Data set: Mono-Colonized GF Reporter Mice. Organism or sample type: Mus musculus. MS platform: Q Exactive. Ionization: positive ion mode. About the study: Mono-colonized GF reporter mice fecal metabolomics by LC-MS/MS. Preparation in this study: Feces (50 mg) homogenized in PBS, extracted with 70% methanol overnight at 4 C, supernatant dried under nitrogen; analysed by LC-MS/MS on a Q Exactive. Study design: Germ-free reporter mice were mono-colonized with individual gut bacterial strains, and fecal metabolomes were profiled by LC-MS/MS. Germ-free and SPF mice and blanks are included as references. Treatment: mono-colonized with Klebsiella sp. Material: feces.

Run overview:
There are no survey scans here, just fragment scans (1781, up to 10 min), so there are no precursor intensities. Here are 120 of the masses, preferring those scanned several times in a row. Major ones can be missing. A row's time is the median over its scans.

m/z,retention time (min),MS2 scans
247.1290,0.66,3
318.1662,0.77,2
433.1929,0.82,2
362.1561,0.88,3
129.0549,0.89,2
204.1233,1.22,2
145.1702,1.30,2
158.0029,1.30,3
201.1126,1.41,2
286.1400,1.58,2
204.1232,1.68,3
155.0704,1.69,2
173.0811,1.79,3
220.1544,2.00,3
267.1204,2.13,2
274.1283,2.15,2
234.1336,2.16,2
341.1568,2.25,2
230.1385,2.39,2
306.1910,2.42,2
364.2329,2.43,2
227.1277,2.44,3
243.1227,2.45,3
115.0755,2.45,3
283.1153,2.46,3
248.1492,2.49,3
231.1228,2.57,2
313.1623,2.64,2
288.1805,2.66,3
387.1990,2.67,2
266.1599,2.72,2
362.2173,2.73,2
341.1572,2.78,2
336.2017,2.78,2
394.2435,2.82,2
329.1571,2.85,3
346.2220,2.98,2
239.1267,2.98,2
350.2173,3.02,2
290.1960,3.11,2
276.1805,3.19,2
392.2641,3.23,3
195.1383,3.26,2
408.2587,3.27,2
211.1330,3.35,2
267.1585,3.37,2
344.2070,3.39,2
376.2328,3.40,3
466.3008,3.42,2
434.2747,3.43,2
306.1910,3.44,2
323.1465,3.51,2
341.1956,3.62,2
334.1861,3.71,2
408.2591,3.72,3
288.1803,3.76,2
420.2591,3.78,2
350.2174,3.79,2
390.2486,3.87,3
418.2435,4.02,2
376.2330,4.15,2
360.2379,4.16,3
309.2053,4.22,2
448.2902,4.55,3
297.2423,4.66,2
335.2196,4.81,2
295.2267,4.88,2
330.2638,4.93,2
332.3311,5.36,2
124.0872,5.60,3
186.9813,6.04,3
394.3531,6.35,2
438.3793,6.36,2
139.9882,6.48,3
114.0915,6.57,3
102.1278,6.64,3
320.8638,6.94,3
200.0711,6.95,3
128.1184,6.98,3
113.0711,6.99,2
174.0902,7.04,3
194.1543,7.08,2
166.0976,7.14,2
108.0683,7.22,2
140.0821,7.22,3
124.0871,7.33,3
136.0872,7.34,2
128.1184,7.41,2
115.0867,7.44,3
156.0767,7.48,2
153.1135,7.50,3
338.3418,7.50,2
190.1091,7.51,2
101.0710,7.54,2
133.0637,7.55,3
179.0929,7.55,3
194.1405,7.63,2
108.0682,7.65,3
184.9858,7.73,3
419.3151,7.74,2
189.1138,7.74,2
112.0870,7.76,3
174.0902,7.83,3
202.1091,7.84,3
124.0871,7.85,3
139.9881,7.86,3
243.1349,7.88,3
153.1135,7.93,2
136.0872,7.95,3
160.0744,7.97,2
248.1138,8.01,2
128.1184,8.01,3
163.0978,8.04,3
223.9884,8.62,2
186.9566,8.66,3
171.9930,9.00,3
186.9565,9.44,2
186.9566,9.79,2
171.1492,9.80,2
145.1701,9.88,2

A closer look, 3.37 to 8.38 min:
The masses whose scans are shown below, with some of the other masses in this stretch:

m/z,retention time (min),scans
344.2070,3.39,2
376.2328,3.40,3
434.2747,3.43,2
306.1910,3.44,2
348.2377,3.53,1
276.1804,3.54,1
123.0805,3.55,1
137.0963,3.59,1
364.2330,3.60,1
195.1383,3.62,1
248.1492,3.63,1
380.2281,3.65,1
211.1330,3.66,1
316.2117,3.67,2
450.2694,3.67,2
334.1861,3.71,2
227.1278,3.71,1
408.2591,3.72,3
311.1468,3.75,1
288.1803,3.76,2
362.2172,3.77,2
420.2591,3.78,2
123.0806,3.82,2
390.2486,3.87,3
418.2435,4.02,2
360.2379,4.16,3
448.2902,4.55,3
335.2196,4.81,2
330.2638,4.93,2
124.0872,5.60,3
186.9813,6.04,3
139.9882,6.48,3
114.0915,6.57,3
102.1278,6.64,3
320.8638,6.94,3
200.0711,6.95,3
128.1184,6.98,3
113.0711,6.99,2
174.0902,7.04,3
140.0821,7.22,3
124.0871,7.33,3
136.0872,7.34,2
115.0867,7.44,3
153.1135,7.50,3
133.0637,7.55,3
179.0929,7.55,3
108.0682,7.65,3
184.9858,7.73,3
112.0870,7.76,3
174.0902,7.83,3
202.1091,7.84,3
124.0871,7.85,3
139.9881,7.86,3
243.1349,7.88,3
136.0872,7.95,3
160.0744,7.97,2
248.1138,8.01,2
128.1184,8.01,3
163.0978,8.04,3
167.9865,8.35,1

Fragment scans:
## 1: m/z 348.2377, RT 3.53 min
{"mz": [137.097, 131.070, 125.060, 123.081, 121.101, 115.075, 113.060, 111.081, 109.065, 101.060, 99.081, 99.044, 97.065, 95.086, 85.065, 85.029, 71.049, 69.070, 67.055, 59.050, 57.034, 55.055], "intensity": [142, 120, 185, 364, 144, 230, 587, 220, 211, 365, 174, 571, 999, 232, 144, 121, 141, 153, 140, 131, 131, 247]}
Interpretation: Best ion formula, uncertain: C17H34NO6+. This ion alone may not settle the call. Estimated probability 0.76.
Peak formulas, by exact mass:
137.097 = C9H13O+
131.070 = C6H11O3+
125.060 = C7H9O2+
115.075 = C6H11O2+
113.060 = C6H9O2+
111.081 = C7H11O+
109.065 = C7H9O+
101.060 = C5H9O2+
99.081 = C6H11O+
99.044 = C5H7O2+
97.065 = C6H9O+
95.086 = C7H11+
85.065 = C5H9O+
85.029 = C4H5O2+
71.049 = C4H7O+
69.070 = C5H9+
67.055 = C5H7+
59.050 = C3H7O+
57.034 = C3H5O+
55.055 = C4H7+

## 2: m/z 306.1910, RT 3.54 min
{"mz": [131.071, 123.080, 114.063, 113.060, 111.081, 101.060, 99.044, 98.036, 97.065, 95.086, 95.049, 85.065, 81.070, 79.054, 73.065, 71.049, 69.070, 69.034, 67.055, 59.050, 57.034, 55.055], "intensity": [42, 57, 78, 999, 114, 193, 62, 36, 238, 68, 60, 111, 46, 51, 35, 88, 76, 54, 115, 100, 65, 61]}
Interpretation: Likely formula C14H24O6 ([M+NH4]+, ion C14H28NO6+). Estimated probability 0.97.
Peak formulas, by exact mass:
131.071 = C6H11O3+
113.060 = C6H9O2+
111.081 = C7H11O+
101.060 = C5H9O2+
99.044 = C5H7O2+
97.065 = C6H9O+
95.086 = C7H11+
95.049 = C6H7O+
85.065 = C5H9O+
81.070 = C6H9+
79.054 = C6H7+
71.049 = C4H7O+
69.070 = C5H9+
69.034 = C4H5O+
67.055 = C5H7+
59.050 = C3H7O+
57.034 = C3H5O+
55.055 = C4H7+

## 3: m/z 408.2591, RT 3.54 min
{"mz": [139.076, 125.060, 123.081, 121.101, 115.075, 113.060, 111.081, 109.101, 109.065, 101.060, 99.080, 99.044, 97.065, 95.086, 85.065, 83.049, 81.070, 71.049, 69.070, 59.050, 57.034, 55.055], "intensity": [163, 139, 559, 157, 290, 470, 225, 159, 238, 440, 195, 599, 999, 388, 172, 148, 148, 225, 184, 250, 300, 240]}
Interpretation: Likely formula C19H34O8 ([M+NH4]+, ion C19H38NO8+). Estimated probability 0.96.
Peak formulas, by exact mass:
139.076 = C8H11O2+
125.060 = C7H9O2+
115.075 = C6H11O2+
113.060 = C6H9O2+
111.081 = C7H11O+
109.101 = C8H13+
109.065 = C7H9O+
101.060 = C5H9O2+
99.080 = C6H11O+
99.044 = C5H7O2+
97.065 = C6H9O+
95.086 = C7H11+
85.065 = C5H9O+
83.049 = C5H7O+
81.070 = C6H9+
71.049 = C4H7O+
69.070 = C5H9+
59.050 = C3H7O+
57.034 = C3H5O+
55.055 = C4H7+

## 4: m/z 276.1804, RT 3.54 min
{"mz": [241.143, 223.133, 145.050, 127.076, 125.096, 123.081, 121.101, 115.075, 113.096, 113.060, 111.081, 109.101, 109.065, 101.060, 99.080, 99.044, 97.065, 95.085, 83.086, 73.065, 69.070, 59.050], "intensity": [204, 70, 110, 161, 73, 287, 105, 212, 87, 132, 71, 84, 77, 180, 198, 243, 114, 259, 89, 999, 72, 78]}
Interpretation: Composition C13H26NO5+; not identified further. Estimated probability 0.94.
Peak formulas, by exact mass:
241.143 = C13H21O4+ (loss of H2O + NH3)
223.133 = C13H19O3+ (loss of 2 H2O + NH3)
145.050 = C6H9O4+
127.076 = C7H11O2+
125.096 = C8H13O+
115.075 = C6H11O2+
113.096 = C7H13O+
113.060 = C6H9O2+
111.081 = C7H11O+
109.101 = C8H13+
109.065 = C7H9O+
101.060 = C5H9O2+
99.080 = C6H11O+
99.044 = C5H7O2+
97.065 = C6H9O+
95.085 = C7H11+
83.086 = C6H11+
73.065 = C4H9O+
69.070 = C5H9+
59.050 = C3H7O+

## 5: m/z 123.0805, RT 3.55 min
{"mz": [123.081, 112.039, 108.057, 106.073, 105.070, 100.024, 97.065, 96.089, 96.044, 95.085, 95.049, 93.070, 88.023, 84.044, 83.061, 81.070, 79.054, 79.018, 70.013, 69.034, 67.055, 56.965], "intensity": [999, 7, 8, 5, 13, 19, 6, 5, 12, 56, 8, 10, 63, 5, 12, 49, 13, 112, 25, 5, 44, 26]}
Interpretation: Likely formula C8H10O ([M+H]+, ion C8H11O+). Estimated probability 0.96.
Peak formulas, by exact mass:
105.070 = C8H9+ (loss of H2O)
97.065 = C6H9O+ (loss of C2H2)
95.085 = C7H11+ (loss of CO)
95.049 = C6H7O+ (loss of C2H4)
93.070 = C7H9+ (loss of CH2O)
81.070 = C6H9+ (loss of C2H2O)
79.054 = C6H7+ (loss of C2H4O)
79.018 = C5H3O+ (loss of C3H8)
69.034 = C4H5O+ (loss of C4H6)
67.055 = C5H7+ (loss of C3H4O)

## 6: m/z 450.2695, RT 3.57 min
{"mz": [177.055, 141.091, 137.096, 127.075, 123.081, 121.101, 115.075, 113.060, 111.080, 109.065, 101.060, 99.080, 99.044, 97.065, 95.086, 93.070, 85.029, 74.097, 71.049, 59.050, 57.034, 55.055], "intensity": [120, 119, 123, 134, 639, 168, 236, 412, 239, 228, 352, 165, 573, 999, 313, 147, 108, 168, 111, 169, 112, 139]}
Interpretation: Likely formula C21H36O9 ([M+NH4]+, ion C21H40NO9+). Estimated probability 0.96.
Peak formulas, by exact mass:
177.055 = C10H9O3+
141.091 = C8H13O2+
137.096 = C9H13O+
127.075 = C7H11O2+
115.075 = C6H11O2+
113.060 = C6H9O2+
111.080 = C7H11O+
109.065 = C7H9O+
101.060 = C5H9O2+
99.080 = C6H11O+
99.044 = C5H7O2+
97.065 = C6H9O+
95.086 = C7H11+
93.070 = C7H9+
85.029 = C4H5O2+
71.049 = C4H7O+
59.050 = C3H7O+
57.034 = C3H5O+
55.055 = C4H7+

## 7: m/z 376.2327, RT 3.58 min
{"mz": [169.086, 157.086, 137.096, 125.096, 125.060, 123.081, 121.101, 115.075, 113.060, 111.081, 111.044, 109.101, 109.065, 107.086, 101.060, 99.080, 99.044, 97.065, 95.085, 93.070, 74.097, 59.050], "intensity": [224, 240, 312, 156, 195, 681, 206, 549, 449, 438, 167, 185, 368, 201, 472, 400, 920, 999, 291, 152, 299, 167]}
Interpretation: Composition C18H34NO7+; not identified further. Estimated probability 0.98.
Peak formulas, by exact mass:
169.086 = C9H13O3+
157.086 = C8H13O3+
137.096 = C9H13O+
125.096 = C8H13O+
125.060 = C7H9O2+
115.075 = C6H11O2+
113.060 = C6H9O2+
111.081 = C7H11O+
111.044 = C6H7O2+
109.101 = C8H13+
109.065 = C7H9O+
107.086 = C8H11+
101.060 = C5H9O2+
99.080 = C6H11O+
99.044 = C5H7O2+
97.065 = C6H9O+
95.085 = C7H11+
93.070 = C7H9+
59.050 = C3H7O+

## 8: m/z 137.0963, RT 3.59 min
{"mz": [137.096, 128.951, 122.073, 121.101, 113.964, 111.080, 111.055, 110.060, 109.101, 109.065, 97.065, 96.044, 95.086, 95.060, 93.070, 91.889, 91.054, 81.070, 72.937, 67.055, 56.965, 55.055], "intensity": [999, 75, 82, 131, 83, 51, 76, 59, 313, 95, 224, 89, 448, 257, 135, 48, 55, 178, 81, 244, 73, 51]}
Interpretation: Composition C9H13O+; not identified further. Estimated probability 1.00.
Peak formulas, by exact mass:
137.096 = C9H13O+ precursor
122.073 = C8H10O+•
111.080 = C7H11O+ (loss of C2H2)
109.101 = C8H13+ (loss of CO)
109.065 = C7H9O+ (loss of C2H4)
97.065 = C6H9O+ (loss of C3H4)
95.086 = C7H11+ (loss of C2H2O)
93.070 = C7H9+ (loss of C2H4O)
91.054 = C7H7+ (loss of C2H6O)
81.070 = C6H9+ (loss of C3H4O)
67.055 = C5H7+ (loss of C4H6O)
55.055 = C4H7+ (loss of C5H6O)

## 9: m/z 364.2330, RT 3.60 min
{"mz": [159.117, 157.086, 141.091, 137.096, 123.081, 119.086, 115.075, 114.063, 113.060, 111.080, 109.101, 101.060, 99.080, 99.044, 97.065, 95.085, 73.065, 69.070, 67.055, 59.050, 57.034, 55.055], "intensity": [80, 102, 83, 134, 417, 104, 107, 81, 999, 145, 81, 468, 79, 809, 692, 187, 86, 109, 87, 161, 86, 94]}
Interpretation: Likely formula C17H30O7 ([M+NH4]+, ion C17H34NO7+). Estimated probability 0.96.
Peak formulas, by exact mass:
159.117 = C12H15+
157.086 = C8H13O3+
141.091 = C8H13O2+
137.096 = C9H13O+
119.086 = C9H11+
115.075 = C6H11O2+
113.060 = C6H9O2+
111.080 = C7H11O+
109.101 = C8H13+
101.060 = C5H9O2+
99.080 = C6H11O+
99.044 = C5H7O2+
97.065 = C6H9O+
95.085 = C7H11+
73.065 = C4H9O+
69.070 = C5H9+
67.055 = C5H7+
59.050 = C3H7O+
57.034 = C3H5O+
55.055 = C4H7+

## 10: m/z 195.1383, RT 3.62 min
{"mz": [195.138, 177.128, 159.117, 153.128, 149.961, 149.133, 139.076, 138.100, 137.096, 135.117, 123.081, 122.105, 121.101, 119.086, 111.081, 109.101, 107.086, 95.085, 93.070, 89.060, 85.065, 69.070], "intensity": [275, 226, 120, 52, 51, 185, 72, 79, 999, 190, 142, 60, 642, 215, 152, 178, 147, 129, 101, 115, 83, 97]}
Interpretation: Composition C12H19O2+; not identified further. Estimated probability 1.00.
Peak formulas, by exact mass:
195.138 = C12H19O2+ precursor
177.128 = C12H17O+ (loss of H2O)
159.117 = C12H15+ (loss of 2 H2O)
153.128 = C10H17O+ (loss of C2H2O)
149.133 = C11H17+ (loss of CH2O2)
139.076 = C8H11O2+ (loss of C4H8)
137.096 = C9H13O+ (loss of C3H6O)
135.117 = C10H15+ (loss of C2H4O2)
119.086 = C9H11+ (loss of C3H8O2)
111.081 = C7H11O+ (loss of C5H8O)
109.101 = C8H13+ (loss of C4H6O2)
107.086 = C8H11+ (loss of C4H8O2)
95.085 = C7H11+
93.070 = C7H9+
85.065 = C5H9O+
69.070 = C5H9+

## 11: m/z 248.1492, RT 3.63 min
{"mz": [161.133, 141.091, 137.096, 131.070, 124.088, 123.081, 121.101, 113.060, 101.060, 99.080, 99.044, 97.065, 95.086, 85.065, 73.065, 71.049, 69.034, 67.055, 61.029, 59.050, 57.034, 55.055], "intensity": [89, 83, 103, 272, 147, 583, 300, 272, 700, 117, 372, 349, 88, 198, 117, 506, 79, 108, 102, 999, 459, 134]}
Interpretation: Likely formula C11H18O5 ([M+NH4]+, ion C11H22NO5+). Estimated probability 0.90.
Peak formulas, by exact mass:
141.091 = C8H13O2+
137.096 = C9H13O+
131.070 = C6H11O3+
113.060 = C6H9O2+
101.060 = C5H9O2+
99.080 = C6H11O+
99.044 = C5H7O2+
97.065 = C6H9O+
95.086 = C7H11+
85.065 = C5H9O+
73.065 = C4H9O+
71.049 = C4H7O+
69.034 = C4H5O+
67.055 = C5H7+
61.029 = C2H5O2+
59.050 = C3H7O+
57.034 = C3H5O+
55.055 = C4H7+

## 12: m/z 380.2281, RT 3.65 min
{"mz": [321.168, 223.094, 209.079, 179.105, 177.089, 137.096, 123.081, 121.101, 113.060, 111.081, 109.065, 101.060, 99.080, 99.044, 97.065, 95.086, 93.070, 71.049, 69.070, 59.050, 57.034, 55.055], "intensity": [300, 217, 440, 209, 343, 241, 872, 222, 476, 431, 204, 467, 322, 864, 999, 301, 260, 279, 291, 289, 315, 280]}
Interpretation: Likely formula C17H30O8 ([M+NH4]+, ion C17H34NO8+). Estimated probability 0.94.
Peak formulas, by exact mass:
137.096 = C9H13O+
113.060 = C6H9O2+
111.081 = C7H11O+
109.065 = C7H9O+
101.060 = C5H9O2+
99.080 = C6H11O+
99.044 = C5H7O2+
97.065 = C6H9O+
95.086 = C7H11+
93.070 = C7H9+
71.049 = C4H7O+
69.070 = C5H9+
59.050 = C3H7O+
57.034 = C3H5O+
55.055 = C4H7+

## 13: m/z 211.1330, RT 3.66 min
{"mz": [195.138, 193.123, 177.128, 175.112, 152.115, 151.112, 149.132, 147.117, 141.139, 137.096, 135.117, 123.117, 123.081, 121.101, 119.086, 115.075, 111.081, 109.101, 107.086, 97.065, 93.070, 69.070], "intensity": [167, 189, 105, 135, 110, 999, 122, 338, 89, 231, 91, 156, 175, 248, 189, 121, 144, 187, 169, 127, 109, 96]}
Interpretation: Composition C12H19O3+; not identified further. Estimated probability 1.00.
Peak formulas, by exact mass:
193.123 = C12H17O2+ (loss of H2O)
175.112 = C12H15O+ (loss of 2 H2O)
151.112 = C10H15O+ (loss of C2H4O2)
149.132 = C11H17+ (loss of CH2O3)
147.117 = C11H15+ (loss of CH2O2 + H2O)
137.096 = C9H13O+ (loss of C3H6O2)
135.117 = C10H15+ (loss of C2H4O3)
123.117 = C9H15+ (loss of C3H4O3)
119.086 = C9H11+ (loss of C3H8O3)
115.075 = C6H11O2+ (loss of C6H8O)
111.081 = C7H11O+
109.101 = C8H13+
107.086 = C8H11+
97.065 = C6H9O+
93.070 = C7H9+
69.070 = C5H9+

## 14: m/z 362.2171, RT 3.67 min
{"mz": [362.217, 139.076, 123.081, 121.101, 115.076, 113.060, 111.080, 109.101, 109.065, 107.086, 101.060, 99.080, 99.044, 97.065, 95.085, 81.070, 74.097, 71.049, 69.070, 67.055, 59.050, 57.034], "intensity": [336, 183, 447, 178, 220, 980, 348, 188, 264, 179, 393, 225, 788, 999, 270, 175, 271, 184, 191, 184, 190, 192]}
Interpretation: Composition C17H32NO7+; not identified further. Estimated probability 0.98.
Peak formulas, by exact mass:
362.217 = C17H32NO7+ precursor
139.076 = C8H11O2+
115.076 = C6H11O2+
113.060 = C6H9O2+
111.080 = C7H11O+
109.101 = C8H13+
109.065 = C7H9O+
107.086 = C8H11+
101.060 = C5H9O2+
99.080 = C6H11O+
99.044 = C5H7O2+
97.065 = C6H9O+
95.085 = C7H11+
81.070 = C6H9+
71.049 = C4H7O+
69.070 = C5H9+
67.055 = C5H7+
59.050 = C3H7O+
57.034 = C3H5O+

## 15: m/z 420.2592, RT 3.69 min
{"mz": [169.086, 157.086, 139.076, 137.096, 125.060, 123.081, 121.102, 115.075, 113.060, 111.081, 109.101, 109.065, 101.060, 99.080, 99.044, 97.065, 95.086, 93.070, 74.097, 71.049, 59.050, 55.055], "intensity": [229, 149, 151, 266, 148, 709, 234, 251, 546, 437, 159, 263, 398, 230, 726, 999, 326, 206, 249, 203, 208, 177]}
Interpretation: Composition C20H38NO8+; not identified further. Estimated probability 0.94.
Peak formulas, by exact mass:
169.086 = C9H13O3+
157.086 = C8H13O3+
139.076 = C8H11O2+
137.096 = C9H13O+
125.060 = C7H9O2+
115.075 = C6H11O2+
113.060 = C6H9O2+
111.081 = C7H11O+
109.101 = C8H13+
109.065 = C7H9O+
101.060 = C5H9O2+
99.080 = C6H11O+
99.044 = C5H7O2+
97.065 = C6H9O+
95.086 = C7H11+
93.070 = C7H9+
71.049 = C4H7O+
59.050 = C3H7O+
55.055 = C4H7+

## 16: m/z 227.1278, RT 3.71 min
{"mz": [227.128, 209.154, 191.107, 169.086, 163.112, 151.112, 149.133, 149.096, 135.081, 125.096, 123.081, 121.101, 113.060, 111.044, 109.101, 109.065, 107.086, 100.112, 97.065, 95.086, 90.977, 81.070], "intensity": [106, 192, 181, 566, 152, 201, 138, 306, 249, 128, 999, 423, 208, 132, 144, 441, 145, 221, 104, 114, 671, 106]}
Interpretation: Composition C12H19O4+; not identified further. Estimated probability 0.99.
Peak formulas, by exact mass:
227.128 = C12H19O4+ precursor
191.107 = C12H15O2+ (loss of 2 H2O)
169.086 = C9H13O3+ (loss of C3H6O)
163.112 = C11H15O+ (loss of CH2O2 + H2O)
151.112 = C10H15O+ (loss of C2H4O3)
149.133 = C11H17+ (loss of CH2O4)
149.096 = C10H13O+ (loss of C2H6O3)
135.081 = C9H11O+ (loss of C3H8O3)
125.096 = C8H13O+
113.060 = C6H9O2+
111.044 = C6H7O2+
109.101 = C8H13+
109.065 = C7H9O+
107.086 = C8H11+
97.065 = C6H9O+
95.086 = C7H11+
81.070 = C6H9+

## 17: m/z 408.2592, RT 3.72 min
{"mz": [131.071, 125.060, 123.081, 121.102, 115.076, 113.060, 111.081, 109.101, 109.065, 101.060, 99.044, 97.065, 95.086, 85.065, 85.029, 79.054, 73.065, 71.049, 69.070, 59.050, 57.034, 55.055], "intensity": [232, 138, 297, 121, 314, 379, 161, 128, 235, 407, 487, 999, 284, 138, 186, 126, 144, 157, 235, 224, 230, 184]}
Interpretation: Likely formula C19H34O8 ([M+NH4]+, ion C19H38NO8+). Estimated probability 0.96.
Peak formulas, by exact mass:
131.071 = C6H11O3+
125.060 = C7H9O2+
115.076 = C6H11O2+
113.060 = C6H9O2+
111.081 = C7H11O+
109.101 = C8H13+
109.065 = C7H9O+
101.060 = C5H9O2+
99.044 = C5H7O2+
97.065 = C6H9O+
95.086 = C7H11+
85.065 = C5H9O+
85.029 = C4H5O2+
79.054 = C6H7+
73.065 = C4H9O+
71.049 = C4H7O+
69.070 = C5H9+
59.050 = C3H7O+
57.034 = C3H5O+
55.055 = C4H7+

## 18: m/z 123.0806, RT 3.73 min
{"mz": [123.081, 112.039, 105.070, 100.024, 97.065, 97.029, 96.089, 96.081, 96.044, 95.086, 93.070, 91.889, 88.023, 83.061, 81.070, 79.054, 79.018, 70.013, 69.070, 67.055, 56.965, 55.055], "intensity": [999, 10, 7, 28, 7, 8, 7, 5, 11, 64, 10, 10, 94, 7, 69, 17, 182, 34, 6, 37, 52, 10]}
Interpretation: Likely formula C8H10O ([M+H]+, ion C8H11O+). Estimated probability 0.97.
Peak formulas, by exact mass:
95.086 = C7H11+ (loss of CO)
93.070 = C7H9+ (loss of CH2O)
81.070 = C6H9+ (loss of C2H2O)
79.054 = C6H7+ (loss of C2H4O)
79.018 = C5H3O+ (loss of C3H8)
67.055 = C5H7+ (loss of C3H4O)
55.055 = C4H7+ (loss of C4H4O)

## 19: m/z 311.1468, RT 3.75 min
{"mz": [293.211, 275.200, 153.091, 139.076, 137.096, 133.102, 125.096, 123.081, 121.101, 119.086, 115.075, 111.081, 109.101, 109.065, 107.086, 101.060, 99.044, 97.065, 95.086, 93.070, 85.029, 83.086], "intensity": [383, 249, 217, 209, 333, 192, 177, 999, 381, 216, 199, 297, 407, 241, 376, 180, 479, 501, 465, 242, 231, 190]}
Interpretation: Composition C14H24NaO6+; not identified further. This ion alone may not settle the call. Estimated probability 0.96.
Peak formulas, by exact mass:
153.091 = C9H13O2+
139.076 = C8H11O2+
137.096 = C9H13O+
133.102 = C10H13+
125.096 = C8H13O+
119.086 = C9H11+
115.075 = C6H11O2+
111.081 = C7H11O+
109.101 = C8H13+
109.065 = C7H9O+
107.086 = C8H11+
101.060 = C5H9O2+
99.044 = C5H7O2+
97.065 = C6H9O+
95.086 = C7H11+
93.070 = C7H9+
85.029 = C4H5O2+
83.086 = C6H11+

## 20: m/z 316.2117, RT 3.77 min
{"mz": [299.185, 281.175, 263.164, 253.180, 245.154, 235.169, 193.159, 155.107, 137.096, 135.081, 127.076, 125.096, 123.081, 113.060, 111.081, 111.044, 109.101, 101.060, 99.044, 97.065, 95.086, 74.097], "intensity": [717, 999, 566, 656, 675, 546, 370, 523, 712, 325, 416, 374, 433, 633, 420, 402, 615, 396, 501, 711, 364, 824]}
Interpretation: Composition C16H30NO5+; not identified further. Estimated probability 1.00.
Peak formulas, by exact mass:
299.185 = C16H27O5+ (loss of NH3)
281.175 = C16H25O4+ (loss of H2O + NH3)
263.164 = C16H23O3+ (loss of 2 H2O + NH3)
253.180 = C15H25O3+ (loss of CH5NO2)
245.154 = C16H21O2+
235.169 = C15H23O2+
193.159 = C13H21O+
155.107 = C9H15O2+
137.096 = C9H13O+
135.081 = C9H11O+
127.076 = C7H11O2+
125.096 = C8H13O+
113.060 = C6H9O2+
111.081 = C7H11O+
111.044 = C6H7O2+
109.101 = C8H13+
101.060 = C5H9O2+
99.044 = C5H7O2+
97.065 = C6H9O+
95.086 = C7H11+

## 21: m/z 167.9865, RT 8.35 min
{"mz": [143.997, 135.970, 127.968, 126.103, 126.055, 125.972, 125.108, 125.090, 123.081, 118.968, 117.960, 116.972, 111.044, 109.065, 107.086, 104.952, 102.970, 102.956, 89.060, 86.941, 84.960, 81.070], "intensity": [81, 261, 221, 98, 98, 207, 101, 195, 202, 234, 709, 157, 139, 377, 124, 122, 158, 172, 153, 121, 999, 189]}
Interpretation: Reads as inorganic or metal-containing ion. A better scan would help confirm this. Estimated probability 0.78.

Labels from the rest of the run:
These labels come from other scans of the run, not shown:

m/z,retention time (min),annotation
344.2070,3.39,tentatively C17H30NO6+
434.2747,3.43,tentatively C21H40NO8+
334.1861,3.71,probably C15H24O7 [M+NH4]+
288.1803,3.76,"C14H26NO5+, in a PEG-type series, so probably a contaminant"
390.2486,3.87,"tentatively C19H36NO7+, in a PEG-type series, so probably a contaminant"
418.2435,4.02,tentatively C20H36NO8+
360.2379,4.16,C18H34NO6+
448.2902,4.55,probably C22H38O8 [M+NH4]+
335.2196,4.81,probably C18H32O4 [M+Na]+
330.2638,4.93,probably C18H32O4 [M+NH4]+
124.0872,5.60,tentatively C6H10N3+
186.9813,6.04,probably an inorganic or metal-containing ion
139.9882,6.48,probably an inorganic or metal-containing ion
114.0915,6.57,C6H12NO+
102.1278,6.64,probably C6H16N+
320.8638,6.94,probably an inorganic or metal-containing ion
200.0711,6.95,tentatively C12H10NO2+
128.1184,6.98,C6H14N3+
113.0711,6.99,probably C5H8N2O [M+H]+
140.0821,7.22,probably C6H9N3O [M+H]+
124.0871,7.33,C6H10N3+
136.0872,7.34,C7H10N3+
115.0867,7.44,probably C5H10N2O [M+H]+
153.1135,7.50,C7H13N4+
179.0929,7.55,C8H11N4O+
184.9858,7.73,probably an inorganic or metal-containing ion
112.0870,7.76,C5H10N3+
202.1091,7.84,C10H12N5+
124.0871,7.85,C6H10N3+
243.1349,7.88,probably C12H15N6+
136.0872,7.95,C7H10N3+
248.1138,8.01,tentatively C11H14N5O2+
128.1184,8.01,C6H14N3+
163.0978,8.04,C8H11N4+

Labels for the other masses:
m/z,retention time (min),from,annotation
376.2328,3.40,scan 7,"C18H34NO7+, in a PEG-type series, so probably a contaminant"
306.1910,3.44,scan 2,probably C14H24O6 [M+NH4]+
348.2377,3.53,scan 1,tentatively C17H34NO6+
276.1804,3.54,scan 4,C13H26NO5+
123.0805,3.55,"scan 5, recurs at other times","probably C8H10O [M+H]+ (perhaps background, or a peak's tail)"
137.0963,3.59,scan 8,C9H13O+
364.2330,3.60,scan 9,"probably C17H30O7 [M+NH4]+, in a PEG-type series, so probably a contaminant"
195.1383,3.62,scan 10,C12H19O2+
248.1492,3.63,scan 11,probably C11H18O5 [M+NH4]+
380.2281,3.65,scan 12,probably C17H30O8 [M+NH4]+
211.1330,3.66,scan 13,C12H19O3+
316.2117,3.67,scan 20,C16H30NO5+
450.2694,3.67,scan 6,probably C21H36O9 [M+NH4]+
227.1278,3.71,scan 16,C12H19O4+
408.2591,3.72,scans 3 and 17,"probably C19H34O8 [M+NH4]+, in a PEG-type series, so probably a contaminant"
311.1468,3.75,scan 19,probably C14H24NaO6+
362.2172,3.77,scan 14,C17H32NO7+
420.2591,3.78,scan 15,"C20H38NO8+, in a PEG-type series, so probably a contaminant"
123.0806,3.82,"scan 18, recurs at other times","probably C8H10O [M+H]+ (perhaps background, or a peak's tail)"
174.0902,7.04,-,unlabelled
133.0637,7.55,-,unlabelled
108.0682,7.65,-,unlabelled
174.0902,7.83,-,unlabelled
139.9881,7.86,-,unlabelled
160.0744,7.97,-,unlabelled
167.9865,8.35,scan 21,probably an inorganic or metal-containing ion